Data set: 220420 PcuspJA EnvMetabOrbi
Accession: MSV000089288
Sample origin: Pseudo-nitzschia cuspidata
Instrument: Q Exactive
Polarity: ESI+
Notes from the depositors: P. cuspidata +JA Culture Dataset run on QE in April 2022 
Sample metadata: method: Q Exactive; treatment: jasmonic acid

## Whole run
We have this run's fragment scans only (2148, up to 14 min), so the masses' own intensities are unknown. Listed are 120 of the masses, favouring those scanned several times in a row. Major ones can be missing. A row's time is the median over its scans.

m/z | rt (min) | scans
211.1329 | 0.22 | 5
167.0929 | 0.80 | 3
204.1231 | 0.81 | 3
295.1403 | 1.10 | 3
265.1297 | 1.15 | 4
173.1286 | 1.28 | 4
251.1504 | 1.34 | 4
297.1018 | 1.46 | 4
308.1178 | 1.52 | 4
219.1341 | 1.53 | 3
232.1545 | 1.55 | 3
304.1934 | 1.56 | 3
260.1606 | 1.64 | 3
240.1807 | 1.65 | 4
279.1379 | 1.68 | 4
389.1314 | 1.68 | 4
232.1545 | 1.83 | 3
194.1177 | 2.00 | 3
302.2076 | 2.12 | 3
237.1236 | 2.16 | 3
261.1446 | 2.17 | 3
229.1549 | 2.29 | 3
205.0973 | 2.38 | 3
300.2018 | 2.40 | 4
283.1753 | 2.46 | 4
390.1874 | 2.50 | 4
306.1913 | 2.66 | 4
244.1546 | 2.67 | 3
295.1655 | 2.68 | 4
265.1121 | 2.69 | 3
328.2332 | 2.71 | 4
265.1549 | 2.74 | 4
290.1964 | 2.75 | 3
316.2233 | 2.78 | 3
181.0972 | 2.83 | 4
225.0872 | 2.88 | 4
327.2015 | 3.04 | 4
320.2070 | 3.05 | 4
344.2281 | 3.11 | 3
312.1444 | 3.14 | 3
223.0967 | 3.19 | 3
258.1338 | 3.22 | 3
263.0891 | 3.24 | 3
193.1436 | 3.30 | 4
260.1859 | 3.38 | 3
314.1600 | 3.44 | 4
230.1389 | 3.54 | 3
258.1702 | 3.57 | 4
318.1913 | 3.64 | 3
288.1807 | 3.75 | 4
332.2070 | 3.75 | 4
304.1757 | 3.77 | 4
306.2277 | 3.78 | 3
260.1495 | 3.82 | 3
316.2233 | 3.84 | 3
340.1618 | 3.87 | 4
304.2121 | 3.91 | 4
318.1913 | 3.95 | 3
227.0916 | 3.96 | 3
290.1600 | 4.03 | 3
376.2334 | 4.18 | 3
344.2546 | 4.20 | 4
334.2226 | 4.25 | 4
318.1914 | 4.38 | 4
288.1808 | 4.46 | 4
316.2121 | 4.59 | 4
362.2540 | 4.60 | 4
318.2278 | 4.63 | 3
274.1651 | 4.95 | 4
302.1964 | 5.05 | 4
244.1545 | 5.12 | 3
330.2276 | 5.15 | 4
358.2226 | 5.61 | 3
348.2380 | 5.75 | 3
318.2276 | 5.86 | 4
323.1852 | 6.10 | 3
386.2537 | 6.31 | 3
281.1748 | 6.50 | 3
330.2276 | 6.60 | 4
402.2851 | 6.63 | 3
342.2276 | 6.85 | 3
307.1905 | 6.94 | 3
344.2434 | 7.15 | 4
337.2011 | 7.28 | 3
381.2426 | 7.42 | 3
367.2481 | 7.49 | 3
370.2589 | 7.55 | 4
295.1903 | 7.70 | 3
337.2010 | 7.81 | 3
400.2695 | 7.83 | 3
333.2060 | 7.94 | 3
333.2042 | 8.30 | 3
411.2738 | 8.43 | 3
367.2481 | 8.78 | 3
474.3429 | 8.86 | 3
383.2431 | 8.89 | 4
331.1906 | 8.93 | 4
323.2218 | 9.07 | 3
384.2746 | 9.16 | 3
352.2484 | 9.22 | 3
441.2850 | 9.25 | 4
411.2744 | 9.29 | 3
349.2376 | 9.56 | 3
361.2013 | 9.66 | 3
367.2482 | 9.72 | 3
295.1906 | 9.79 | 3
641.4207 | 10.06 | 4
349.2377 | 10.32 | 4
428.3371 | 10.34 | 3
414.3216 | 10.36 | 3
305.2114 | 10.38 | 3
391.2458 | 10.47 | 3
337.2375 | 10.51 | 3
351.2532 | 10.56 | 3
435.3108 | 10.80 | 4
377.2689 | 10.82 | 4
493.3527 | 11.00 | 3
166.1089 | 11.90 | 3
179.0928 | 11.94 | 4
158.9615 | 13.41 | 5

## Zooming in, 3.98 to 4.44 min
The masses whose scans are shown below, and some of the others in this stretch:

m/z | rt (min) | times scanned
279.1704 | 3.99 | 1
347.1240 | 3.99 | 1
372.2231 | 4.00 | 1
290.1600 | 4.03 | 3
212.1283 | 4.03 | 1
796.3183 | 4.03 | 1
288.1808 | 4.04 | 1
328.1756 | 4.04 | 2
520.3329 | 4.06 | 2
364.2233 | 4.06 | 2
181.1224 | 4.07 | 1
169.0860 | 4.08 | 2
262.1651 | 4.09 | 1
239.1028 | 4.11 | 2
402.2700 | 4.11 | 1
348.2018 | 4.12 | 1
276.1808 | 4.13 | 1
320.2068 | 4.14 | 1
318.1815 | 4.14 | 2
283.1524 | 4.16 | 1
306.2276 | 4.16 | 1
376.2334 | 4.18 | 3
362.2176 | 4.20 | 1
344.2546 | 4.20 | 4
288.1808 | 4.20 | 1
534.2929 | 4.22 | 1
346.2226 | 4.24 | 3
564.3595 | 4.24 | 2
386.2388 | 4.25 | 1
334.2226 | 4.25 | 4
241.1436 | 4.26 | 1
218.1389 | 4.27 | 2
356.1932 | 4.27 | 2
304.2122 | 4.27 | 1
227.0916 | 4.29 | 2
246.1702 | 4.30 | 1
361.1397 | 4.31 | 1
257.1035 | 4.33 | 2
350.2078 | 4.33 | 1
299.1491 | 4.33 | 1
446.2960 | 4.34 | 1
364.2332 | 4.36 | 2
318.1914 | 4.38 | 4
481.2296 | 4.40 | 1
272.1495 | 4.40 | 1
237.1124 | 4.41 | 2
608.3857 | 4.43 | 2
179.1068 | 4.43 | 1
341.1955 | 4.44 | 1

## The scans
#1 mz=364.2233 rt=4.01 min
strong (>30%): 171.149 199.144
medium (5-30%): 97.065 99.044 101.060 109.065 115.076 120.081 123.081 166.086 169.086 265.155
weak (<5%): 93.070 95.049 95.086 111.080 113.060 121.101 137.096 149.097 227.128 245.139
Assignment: [M+H]+ of C19H29N3O4; probably Val-Val-Phe, CC(C)C(N)C(=O)NC(C(=O)NC(Cc1ccccc1)C(=O)O)C(C)C or a near isomer. Class: Polypeptides.
Peak assignments:
97.065 C6H9O+
99.044 C5H7O2+
101.060 C5H9O2+
109.065 C7H9O+
115.076 C6H11O2+
120.081 C8H10N+
166.086 C9H12NO2+ (loss of C10H18N2O2)
169.086 C9H13O3+ (loss of C10H17N3O)
171.149 C9H19N2O+ (loss of C10H11NO3)
199.144 C10H19N2O2+ (loss of C9H11NO2)
227.128 C12H19O4+ (loss of C7H11N3)
265.155 C14H21N2O3+ (loss of C5H9NO)

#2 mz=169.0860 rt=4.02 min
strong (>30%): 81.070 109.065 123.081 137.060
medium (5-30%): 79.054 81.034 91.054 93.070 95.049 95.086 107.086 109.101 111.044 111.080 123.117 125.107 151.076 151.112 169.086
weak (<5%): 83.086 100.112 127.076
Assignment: The ion is C9H13O3+.
Peak assignments:
79.054 C6H7+ (loss of C3H6O3)
81.034 C5H5O+ (loss of C4H8O2)
81.070 C6H9+ (loss of C3H4O3)
91.054 C7H7+ (loss of C2H6O3)
93.070 C7H9+ (loss of C2H4O3)
95.049 C6H7O+ (loss of C3H6O2)
95.086 C7H11+ (loss of C2H2O3)
107.086 C8H11+ (loss of CH2O3)
109.065 C7H9O+ (loss of C2H4O2)
111.044 C6H7O2+ (loss of C3H6O)
111.080 C7H11O+ (loss of C2H2O2)
127.076 C7H11O2+ (loss of C2H2O)
137.060 C8H9O2+ (loss of CH4O)
151.076 C9H11O2+ (loss of H2O)
169.086 C9H13O3+ (precursor)

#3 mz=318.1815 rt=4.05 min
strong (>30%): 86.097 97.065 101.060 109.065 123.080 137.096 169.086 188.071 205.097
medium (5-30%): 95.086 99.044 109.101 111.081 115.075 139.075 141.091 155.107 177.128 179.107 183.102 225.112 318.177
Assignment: Ion formula probably C17H24N3O3+. Class: Carboxylic acids and derivatives.
Candidates for C17H23N3O3 [M+H]+, with the chance of each:
H-ile-trp-oh, CCC(C)C(N)C(=O)NC(Cc1c[nH]c2ccccc12)C(=O)O (0.19)
other (0.81)
Peak assignments:
86.097 C5H12N+
95.086 C7H11+
97.065 C6H9O+
99.044 C5H7O2+
101.060 C5H9O2+
109.065 C7H9O+
109.101 C8H13+
111.081 C7H11O+
115.075 C6H11O2+
139.075 C8H11O2+ (loss of C9H13N3O)
141.091 C8H13O2+ (loss of C9H11N3O)
155.107 C9H15O2+ (loss of C8H9N3O)
169.086 C9H13O3+ (loss of C8H11N3)
177.128 C12H17O+ (loss of C5H7N3O2)
179.107 C11H15O2+ (loss of C6H9N3O)
183.102 C10H15O3+ (loss of C7H9N3)
188.071 C11H10NO2+ (loss of C6H14N2O)
205.097 C11H13N2O2+ (loss of C6H11NO)

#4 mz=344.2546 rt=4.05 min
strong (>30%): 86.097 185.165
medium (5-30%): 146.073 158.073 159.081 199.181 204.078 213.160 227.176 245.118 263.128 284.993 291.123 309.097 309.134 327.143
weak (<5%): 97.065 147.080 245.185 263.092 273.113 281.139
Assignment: Ion C17H34N3O4+, likely [M+H]+ of C17H33N3O4; structure open. Class: Polypeptides.
Peak assignments:
86.097 C5H12N+
97.065 C6H9O+
158.073 C11H10O+•
159.081 C11H11O+
185.165 C10H21N2O+ (loss of C7H13NO3)
199.181 C11H23N2O+ (loss of C6H11NO3)
213.160 C11H21N2O2+ (loss of C6H13NO2)
227.176 C12H23N2O2+ (loss of C5H11NO2)

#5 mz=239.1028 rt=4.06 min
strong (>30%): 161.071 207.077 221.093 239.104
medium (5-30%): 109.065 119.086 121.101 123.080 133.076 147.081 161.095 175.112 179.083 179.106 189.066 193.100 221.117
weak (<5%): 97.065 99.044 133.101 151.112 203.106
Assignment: Ion C11H15N2O4+, likely [M+H]+ of C11H14N2O4; structure open.
Candidates for C11H14N2O4 [M+H]+, with the chance of each:
3-[5-(3-methoxy-3-oxopropyl)pyrazin-2-yl]propanoic acid, COC(=O)CCc1cnc(CCC(=O)O)cn1 (0.17)
other (0.83)
Peak assignments:
97.065 C6H9O+ (loss of C5H6N2O3)
99.044 C5H7O2+ (loss of C6H8N2O2)
109.065 C7H9O+ (loss of C4H6N2O3)
119.086 C9H11+ (loss of C2H4N2O4)
133.076 C8H9N2+ (loss of C3H6O4)
147.081 C10H11O+ (loss of CH4N2O3)
151.112 C10H15O+ (loss of CN2O3)
161.071 C9H9N2O+ (loss of C2H6O3)
179.083 C9H11N2O2+ (loss of C2H4O2)
189.066 C10H9N2O2+
207.077 C10H11N2O3+ (loss of CH4O)
221.093 C11H13N2O3+ (loss of H2O)
239.104 C11H15N2O4+ (precursor)

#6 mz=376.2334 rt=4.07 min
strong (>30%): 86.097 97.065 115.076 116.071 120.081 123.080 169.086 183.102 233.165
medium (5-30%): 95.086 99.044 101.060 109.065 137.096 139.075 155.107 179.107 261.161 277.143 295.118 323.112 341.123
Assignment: Ion formula probably C18H34NO7+. The call may need more than this one scan.
Peak assignments:
95.086 C7H11+
97.065 C6H9O+
99.044 C5H7O2+
101.060 C5H9O2+
109.065 C7H9O+
115.076 C6H11O2+
139.075 C8H11O2+
155.107 C9H15O2+
169.086 C9H13O3+
179.107 C11H15O2+
183.102 C10H15O3+ (loss of C8H19NO4)
277.143 C16H21O4+

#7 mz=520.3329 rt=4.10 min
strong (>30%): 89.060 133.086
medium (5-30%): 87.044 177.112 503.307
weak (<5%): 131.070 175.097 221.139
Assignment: [M+NH4]+, C22H46O12, OCCOCCOCCOCCOCCOCCOCCOCCOCCOCCOCCO, undecaethylene glycol [level 2].
Peak assignments:
87.044 C4H7O2+
89.060 C4H9O2+ (piece *CCOCCO)
131.070 C6H11O3+
175.097 C8H15O4+
177.112 C8H17O4+ (piece *CCOCCOCCOCCO)
221.139 C10H21O5+ (piece *CCOCCOCCOCCOCCO)
503.307 C22H47O12+ (loss of NH3)

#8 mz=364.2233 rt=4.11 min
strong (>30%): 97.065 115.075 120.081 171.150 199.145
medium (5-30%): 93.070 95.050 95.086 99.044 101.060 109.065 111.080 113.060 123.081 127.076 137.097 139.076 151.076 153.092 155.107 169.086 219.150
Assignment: [M+H]+ of C19H29N3O4; a weak lead is Val-Val-Phe, CC(C)C(N)C(=O)NC(C(=O)NC(Cc1ccccc1)C(=O)O)C(C)C or something close to it. Class: Polypeptides. This scan alone may not settle the call.
Peak assignments:
93.070 C7H9+
95.050 C6H7O+
95.086 C7H11+
97.065 C6H9O+
99.044 C5H7O2+
101.060 C5H9O2+
109.065 C7H9O+
111.080 C7H11O+
113.060 C6H9O2+
115.075 C6H11O2+
120.081 C8H10N+
127.076 C7H11O2+
139.076 C8H11O2+
151.076 C9H11O2+
153.092 C9H13O2+
155.107 C9H15O2+
169.086 C9H13O3+ (loss of C10H17N3O)
171.150 C9H19N2O+ (loss of C10H11NO3)
199.145 C10H19N2O2+ (loss of C9H11NO2)
219.150 C13H19N2O+ (loss of C6H11NO3)

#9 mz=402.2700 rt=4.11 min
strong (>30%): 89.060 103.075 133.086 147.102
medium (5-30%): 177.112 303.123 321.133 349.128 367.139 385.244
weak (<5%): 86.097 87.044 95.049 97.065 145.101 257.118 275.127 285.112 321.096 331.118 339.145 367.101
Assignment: [M+NH4]+ of C17H36O9; a weak lead is COCCOCCOCCOCCOCCOCCOCCOCCO or something close to it.
Candidates for C17H36O9 [M+NH4]+, with the chance of each:
COCCOCCOCCOCCOCCOCCOCCOCCO (0.35)
other (0.65)
Peak assignments:
89.060 C4H9O2+
103.075 C5H11O2+
147.102 C7H15O3+
177.112 C8H17O4+
385.244 C17H37O9+ (loss of NH3)

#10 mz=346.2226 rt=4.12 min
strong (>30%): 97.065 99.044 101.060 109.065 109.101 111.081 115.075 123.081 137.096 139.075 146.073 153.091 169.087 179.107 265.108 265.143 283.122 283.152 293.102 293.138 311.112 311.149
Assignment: The ion is C17H32NO6+.
Peak assignments:
97.065 C6H9O+
99.044 C5H7O2+
101.060 C5H9O2+
109.065 C7H9O+
109.101 C8H13+
111.081 C7H11O+
115.075 C6H11O2+
139.075 C8H11O2+
146.073 C10H10O+•
153.091 C9H13O2+ (loss of C8H19NO4)
169.087 C9H13O3+ (loss of C8H19NO3)
179.107 C11H15O2+
265.143 C15H21O4+

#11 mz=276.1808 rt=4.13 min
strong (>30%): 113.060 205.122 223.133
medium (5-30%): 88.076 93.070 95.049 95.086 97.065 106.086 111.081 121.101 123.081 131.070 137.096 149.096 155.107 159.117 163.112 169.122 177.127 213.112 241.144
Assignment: Ion C13H26NO5+, likely [M+NH4]+ of C13H22O5; structure open.
Peak assignments:
93.070 C7H9+
95.049 C6H7O+
95.086 C7H11+ (loss of C6H15NO5)
97.065 C6H9O+ (loss of C7H17NO4)
111.081 C7H11O+ (loss of C6H15NO4)
113.060 C6H9O2+ (loss of C7H17NO3)
131.070 C6H11O3+ (loss of C7H15NO2)
149.096 C10H13O+
155.107 C9H15O2+ (loss of C4H11NO3)
159.117 C12H15+
163.112 C11H15O+
169.122 C10H17O2+ (loss of C3H9NO3)
177.127 C12H17O+
205.122 C13H17O2+
213.112 C11H17O4+
223.133 C13H19O3+ (loss of 2 H2O + NH3)
241.144 C13H21O4+ (loss of H2O + NH3)

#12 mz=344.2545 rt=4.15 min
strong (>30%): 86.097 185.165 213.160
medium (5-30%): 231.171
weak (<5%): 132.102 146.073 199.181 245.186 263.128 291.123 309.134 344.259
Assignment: [M+H]+ of C17H33N3O4; a weak lead is Val-Leu-Ile, CCC(C)C(NC(=O)C(CC(C)C)NC(=O)C(N)C(C)C)C(=O)O or something close to it. Class: Polypeptides.
Peak assignments:
86.097 C5H12N+
185.165 C10H21N2O+ (loss of C7H13NO3)
213.160 C11H21N2O2+ (loss of C6H13NO2)
231.171 C11H23N2O3+ (loss of C6H11NO)
245.186 C12H25N2O3+ (loss of C5H9NO)
344.259 C17H34N3O4+ (precursor)

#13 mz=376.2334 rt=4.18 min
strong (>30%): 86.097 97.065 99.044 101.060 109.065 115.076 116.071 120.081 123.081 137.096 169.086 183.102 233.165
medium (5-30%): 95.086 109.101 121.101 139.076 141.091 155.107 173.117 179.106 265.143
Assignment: Ion formula probably C18H34NO7+.
Peak assignments:
86.097 C5H12N+
95.086 C7H11+
97.065 C6H9O+
99.044 C5H7O2+
101.060 C5H9O2+
109.065 C7H9O+
109.101 C8H13+
115.076 C6H11O2+
116.071 C5H10NO2+
120.081 C8H10N+
139.076 C8H11O2+
141.091 C8H13O2+
155.107 C9H15O2+
169.086 C9H13O3+
173.117 C9H17O3+
179.106 C11H15O2+
183.102 C10H15O3+ (loss of C8H19NO4)

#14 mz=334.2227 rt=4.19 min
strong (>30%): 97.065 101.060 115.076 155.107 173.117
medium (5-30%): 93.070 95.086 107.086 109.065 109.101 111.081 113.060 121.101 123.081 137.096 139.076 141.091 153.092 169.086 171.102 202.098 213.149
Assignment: Ion C16H32NO6+, likely [M+NH4]+ of C16H28O6; structure open.
Peak assignments:
93.070 C7H9+
95.086 C7H11+
97.065 C6H9O+
101.060 C5H9O2+
107.086 C8H11+
109.065 C7H9O+
109.101 C8H13+
111.081 C7H11O+
113.060 C6H9O2+
115.076 C6H11O2+
139.076 C8H11O2+
141.091 C8H13O2+ (loss of C8H19NO4)
153.092 C9H13O2+
155.107 C9H15O2+ (loss of C7H17NO4)
169.086 C9H13O3+
171.102 C9H15O3+ (loss of C7H17NO3)
173.117 C9H17O3+ (loss of C7H15NO3)
213.149 C12H21O3+ (loss of C4H11NO3)

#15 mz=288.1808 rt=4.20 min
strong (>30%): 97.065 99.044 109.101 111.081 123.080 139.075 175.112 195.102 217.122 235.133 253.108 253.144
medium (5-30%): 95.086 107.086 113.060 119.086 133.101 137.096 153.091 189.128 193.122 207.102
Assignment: Ion C14H26NO5+, likely [M+NH4]+ of C14H22O5; structure open.
Peak assignments:
95.086 C7H11+ (loss of C7H15NO5)
97.065 C6H9O+ (loss of C8H17NO4)
99.044 C5H7O2+ (loss of C9H19NO3)
107.086 C8H11+ (loss of C6H15NO5)
109.101 C8H13+ (loss of C6H13NO5)
111.081 C7H11O+ (loss of C7H15NO4)
113.060 C6H9O2+ (loss of C8H17NO3)
119.086 C9H11+
139.075 C8H11O2+ (loss of C6H15NO3)
153.091 C9H13O2+ (loss of C5H13NO3)
175.112 C12H15O+
189.128 C13H17O+
193.122 C12H17O2+
195.102 C11H15O3+
207.102 C12H15O3+
217.122 C14H17O2+
235.133 C14H19O3+ (loss of 2 H2O + NH3)
253.144 C14H21O4+ (loss of H2O + NH3)

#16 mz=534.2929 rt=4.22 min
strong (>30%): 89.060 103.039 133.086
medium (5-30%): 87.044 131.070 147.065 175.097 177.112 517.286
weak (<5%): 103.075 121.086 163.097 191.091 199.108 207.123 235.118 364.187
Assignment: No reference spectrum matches. No formula scored well. Small ions: 147.065 C6H11O4+, 131.070 C6H11O3+, 103.039 C4H7O3+, 89.060 C4H9O2+, 87.044 C4H7O2+.

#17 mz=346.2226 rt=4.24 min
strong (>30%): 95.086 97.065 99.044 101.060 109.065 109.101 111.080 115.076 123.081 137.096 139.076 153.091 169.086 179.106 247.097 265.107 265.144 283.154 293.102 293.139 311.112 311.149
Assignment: Ion C17H32NO6+, likely [M+NH4]+ of C17H28O6; structure open.
Peak assignments:
95.086 C7H11+
97.065 C6H9O+
99.044 C5H7O2+
101.060 C5H9O2+
109.065 C7H9O+
109.101 C8H13+
111.080 C7H11O+
115.076 C6H11O2+
139.076 C8H11O2+
153.091 C9H13O2+ (loss of C8H19NO4)
169.086 C9H13O3+ (loss of C8H19NO3)
179.106 C11H15O2+
265.144 C15H21O4+
283.154 C15H23O5+

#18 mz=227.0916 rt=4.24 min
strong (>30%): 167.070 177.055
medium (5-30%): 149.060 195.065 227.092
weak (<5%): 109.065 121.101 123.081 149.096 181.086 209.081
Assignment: The ion is C11H15O5+.
Peak assignments:
149.060 C9H9O2+ (loss of C2H6O3)
167.070 C9H11O3+ (loss of C2H4O2)
177.055 C10H9O3+
181.086 C10H13O3+ (loss of CH2O2)
195.065 C10H11O4+ (loss of CH4O)
209.081 C11H13O4+ (loss of H2O)
227.092 C11H15O5+ (precursor)

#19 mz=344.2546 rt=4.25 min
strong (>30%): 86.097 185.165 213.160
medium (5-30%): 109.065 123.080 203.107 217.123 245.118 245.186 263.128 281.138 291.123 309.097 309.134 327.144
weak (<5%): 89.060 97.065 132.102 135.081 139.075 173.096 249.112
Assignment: Ion C17H34N3O4+, likely [M+H]+ of C17H33N3O4; structure open.
Candidates for C17H33N3O4 [M+H]+, with the chance of each:
Ile-Val-Leu, CCC(C)C(N)C(=O)NC(C(=O)NC(CC(C)C)C(=O)O)C(C)C (0.04)
Leu-Val-Ile, CCC(C)C(NC(=O)C(NC(=O)C(N)CC(C)C)C(C)C)C(=O)O (0.04)
CCCCNC(=O)NC(CC(C)C)C(=O)NC(CC(C)C)C(=O)O (0.04)
other (0.88)
Peak assignments:
86.097 C5H12N+
97.065 C6H9O+
109.065 C7H9O+
132.102 C6H14NO2+
135.081 C9H11O+
139.075 C8H11O2+
173.096 C12H13O+
185.165 C10H21N2O+ (loss of C7H13NO3)
213.160 C11H21N2O2+ (loss of C6H13NO2)
245.186 C12H25N2O3+ (loss of C5H9NO)

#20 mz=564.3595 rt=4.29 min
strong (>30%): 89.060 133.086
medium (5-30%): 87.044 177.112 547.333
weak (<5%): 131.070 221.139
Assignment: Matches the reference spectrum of dodecaethylene glycol. Formula C24H50O13, ion [M+NH4]+, structure OCCOCCOCCOCCOCCOCCOCCOCCOCCOCCOCCOCCO. (Organic oxygen compounds / Organooxygen compounds).
Peak assignments:
87.044 C4H7O2+
89.060 C4H9O2+ (piece *CCOCCO)
131.070 C6H11O3+
177.112 C8H17O4+ (piece *CCOCCOCCOCCO)
221.139 C10H21O5+ (piece *CCOCCOCCOCCOCCO)
547.333 C24H51O13+ (loss of NH3)

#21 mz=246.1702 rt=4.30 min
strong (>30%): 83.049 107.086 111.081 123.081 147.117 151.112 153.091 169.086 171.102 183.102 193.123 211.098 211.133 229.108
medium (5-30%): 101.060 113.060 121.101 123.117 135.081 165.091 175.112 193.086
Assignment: Ion C12H24NO4+, likely [M+NH4]+ of C12H20O4; structure open.
Candidates for C12H20O4 [M+NH4]+, with the chance of each:
3-(5,6-dihydroxyheptyl)-4-methyl-2H-furan-5-one, CC1=C(CCCCC(O)C(C)O)COC1=O (0.20)
other (0.80)
Peak assignments:
83.049 C5H7O+ (loss of C7H17NO3)
101.060 C5H9O2+ (loss of C7H15NO2)
107.086 C8H11+
111.081 C7H11O+ (loss of C5H13NO3)
113.060 C6H9O2+ (loss of C6H15NO2)
123.117 C9H15+ (loss of C3H9NO4)
135.081 C9H11O+
147.117 C11H15+
151.112 C10H15O+
153.091 C9H13O2+
165.091 C10H13O2+
169.086 C9H13O3+
171.102 C9H15O3+ (loss of C3H9NO)
175.112 C12H15O+
183.102 C10H15O3+
193.123 C12H17O2+ (loss of 2 H2O + NH3)
211.133 C12H19O3+ (loss of H2O + NH3)

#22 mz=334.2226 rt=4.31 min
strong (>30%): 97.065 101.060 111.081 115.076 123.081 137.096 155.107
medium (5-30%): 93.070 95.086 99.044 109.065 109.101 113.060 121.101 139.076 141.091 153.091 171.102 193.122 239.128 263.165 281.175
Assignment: The ion is C16H32NO6+.
Peak assignments:
93.070 C7H9+
95.086 C7H11+
97.065 C6H9O+
99.044 C5H7O2+
101.060 C5H9O2+
109.065 C7H9O+
109.101 C8H13+
111.081 C7H11O+
113.060 C6H9O2+
115.076 C6H11O2+
139.076 C8H11O2+
141.091 C8H13O2+ (loss of C8H19NO4)
153.091 C9H13O2+
155.107 C9H15O2+ (loss of C7H17NO4)
171.102 C9H15O3+ (loss of C7H17NO3)
239.128 C13H19O4+
263.165 C16H23O3+
281.175 C16H25O4+ (loss of 2 H2O + NH3)

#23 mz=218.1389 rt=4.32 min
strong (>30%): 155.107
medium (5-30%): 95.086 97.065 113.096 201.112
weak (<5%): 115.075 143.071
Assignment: The ion is C10H20NO4+.
Peak assignments:
95.086 C7H11+ (loss of C3H9NO4)
97.065 C6H9O+ (loss of C4H11NO3)
113.096 C7H13O+ (loss of C3H7NO3)
115.075 C6H11O2+ (loss of C4H9NO2)
155.107 C9H15O2+ (loss of CH5NO2)
201.112 C10H17O4+ (loss of NH3)

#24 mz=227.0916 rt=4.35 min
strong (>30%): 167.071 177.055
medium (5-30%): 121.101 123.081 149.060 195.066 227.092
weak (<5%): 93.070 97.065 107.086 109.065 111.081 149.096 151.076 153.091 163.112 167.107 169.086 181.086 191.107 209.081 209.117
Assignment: Ion C11H15O5+, likely [M+H]+ of C11H14O5; structure open. This scan alone may not settle the call.
Peak assignments:
109.065 C7H9O+ (loss of C4H6O4)
149.060 C9H9O2+ (loss of C2H6O3)
167.071 C9H11O3+ (loss of C2H4O2)
177.055 C10H9O3+
181.086 C10H13O3+ (loss of CH2O2)
195.066 C10H11O4+ (loss of CH4O)
227.092 C11H15O5+ (precursor)

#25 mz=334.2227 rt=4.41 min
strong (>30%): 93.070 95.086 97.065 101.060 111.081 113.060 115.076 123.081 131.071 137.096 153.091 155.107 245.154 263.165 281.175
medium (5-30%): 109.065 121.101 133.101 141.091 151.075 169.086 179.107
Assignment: The ion is C16H32NO6+.
Peak assignments:
93.070 C7H9+
95.086 C7H11+
97.065 C6H9O+
101.060 C5H9O2+
109.065 C7H9O+
111.081 C7H11O+
113.060 C6H9O2+
115.076 C6H11O2+
131.071 C6H11O3+
141.091 C8H13O2+ (loss of C8H19NO4)
151.075 C9H11O2+
153.091 C9H13O2+
155.107 C9H15O2+ (loss of C7H17NO4)
169.086 C9H13O3+
179.107 C11H15O2+
245.154 C16H21O2+
263.165 C16H23O3+
281.175 C16H25O4+ (loss of 2 H2O + NH3)

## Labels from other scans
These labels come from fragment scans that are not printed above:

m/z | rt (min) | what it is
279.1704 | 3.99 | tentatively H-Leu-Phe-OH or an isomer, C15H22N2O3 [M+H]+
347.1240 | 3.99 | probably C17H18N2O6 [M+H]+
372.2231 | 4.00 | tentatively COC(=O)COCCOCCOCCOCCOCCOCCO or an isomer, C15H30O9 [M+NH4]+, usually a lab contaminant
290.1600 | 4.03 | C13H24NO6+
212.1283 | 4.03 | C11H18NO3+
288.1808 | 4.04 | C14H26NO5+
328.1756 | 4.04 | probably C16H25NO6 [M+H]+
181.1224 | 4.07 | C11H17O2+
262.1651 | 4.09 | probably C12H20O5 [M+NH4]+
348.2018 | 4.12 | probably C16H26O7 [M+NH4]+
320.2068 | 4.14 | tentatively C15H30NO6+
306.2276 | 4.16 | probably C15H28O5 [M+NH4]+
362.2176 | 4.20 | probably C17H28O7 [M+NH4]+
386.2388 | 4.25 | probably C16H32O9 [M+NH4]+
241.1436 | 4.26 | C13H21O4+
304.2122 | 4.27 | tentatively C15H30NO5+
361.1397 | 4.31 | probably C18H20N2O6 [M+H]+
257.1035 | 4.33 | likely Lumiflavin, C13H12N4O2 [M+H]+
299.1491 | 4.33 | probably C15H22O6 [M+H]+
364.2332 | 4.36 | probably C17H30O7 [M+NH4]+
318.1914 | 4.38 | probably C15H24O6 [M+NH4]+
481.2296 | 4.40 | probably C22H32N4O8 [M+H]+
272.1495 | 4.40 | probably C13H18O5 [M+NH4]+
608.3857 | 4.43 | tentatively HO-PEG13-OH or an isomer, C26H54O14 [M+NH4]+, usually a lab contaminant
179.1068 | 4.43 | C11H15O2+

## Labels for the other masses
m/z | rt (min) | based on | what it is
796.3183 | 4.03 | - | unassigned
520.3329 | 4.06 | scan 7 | putatively undecaethylene glycol, C22H46O12 [M+NH4]+, usually a lab contaminant
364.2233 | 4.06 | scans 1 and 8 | likely Val-Val-Phe or an isomer, C19H29N3O4 [M+H]+
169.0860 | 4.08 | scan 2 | C9H13O3+
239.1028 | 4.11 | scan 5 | probably C11H14N2O4 [M+H]+
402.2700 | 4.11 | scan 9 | tentatively COCCOCCOCCOCCOCCOCCOCCOCCO or an isomer, C17H36O9 [M+NH4]+, usually a lab contaminant
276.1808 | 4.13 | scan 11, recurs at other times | probably C13H22O5 [M+NH4]+ (perhaps background, or a peak's tail)
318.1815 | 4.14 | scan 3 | tentatively C17H24N3O3+
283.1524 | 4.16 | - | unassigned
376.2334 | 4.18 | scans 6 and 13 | tentatively C18H34NO7+
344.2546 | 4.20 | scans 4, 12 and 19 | tentatively Val-Leu-Ile or an isomer, C17H33N3O4 [M+H]+
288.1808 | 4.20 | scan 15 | probably C14H22O5 [M+NH4]+
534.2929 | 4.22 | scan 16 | unassigned
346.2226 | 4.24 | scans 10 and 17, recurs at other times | probably C17H28O6 [M+NH4]+ (perhaps background, or a peak's tail)
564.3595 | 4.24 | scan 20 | putatively dodecaethylene glycol, C24H50O13 [M+NH4]+, usually a lab contaminant
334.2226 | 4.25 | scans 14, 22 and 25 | probably C16H28O6 [M+NH4]+
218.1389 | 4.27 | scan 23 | C10H20NO4+
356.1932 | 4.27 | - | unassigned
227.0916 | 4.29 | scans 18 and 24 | probably C11H14O5 [M+H]+
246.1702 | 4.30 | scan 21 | probably C12H20O4 [M+NH4]+
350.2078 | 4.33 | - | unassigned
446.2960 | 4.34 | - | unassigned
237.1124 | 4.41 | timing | probably [M+H-H2O]+ of the molecule that gives 272.1495 (C13H18O5)
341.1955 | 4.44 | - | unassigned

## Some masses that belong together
- At 4.40 min, 2 masses probably come from one molecule, C13H18O5: 272.1495 [M+NH4]+ and 237.1124 [M+H-H2O]+.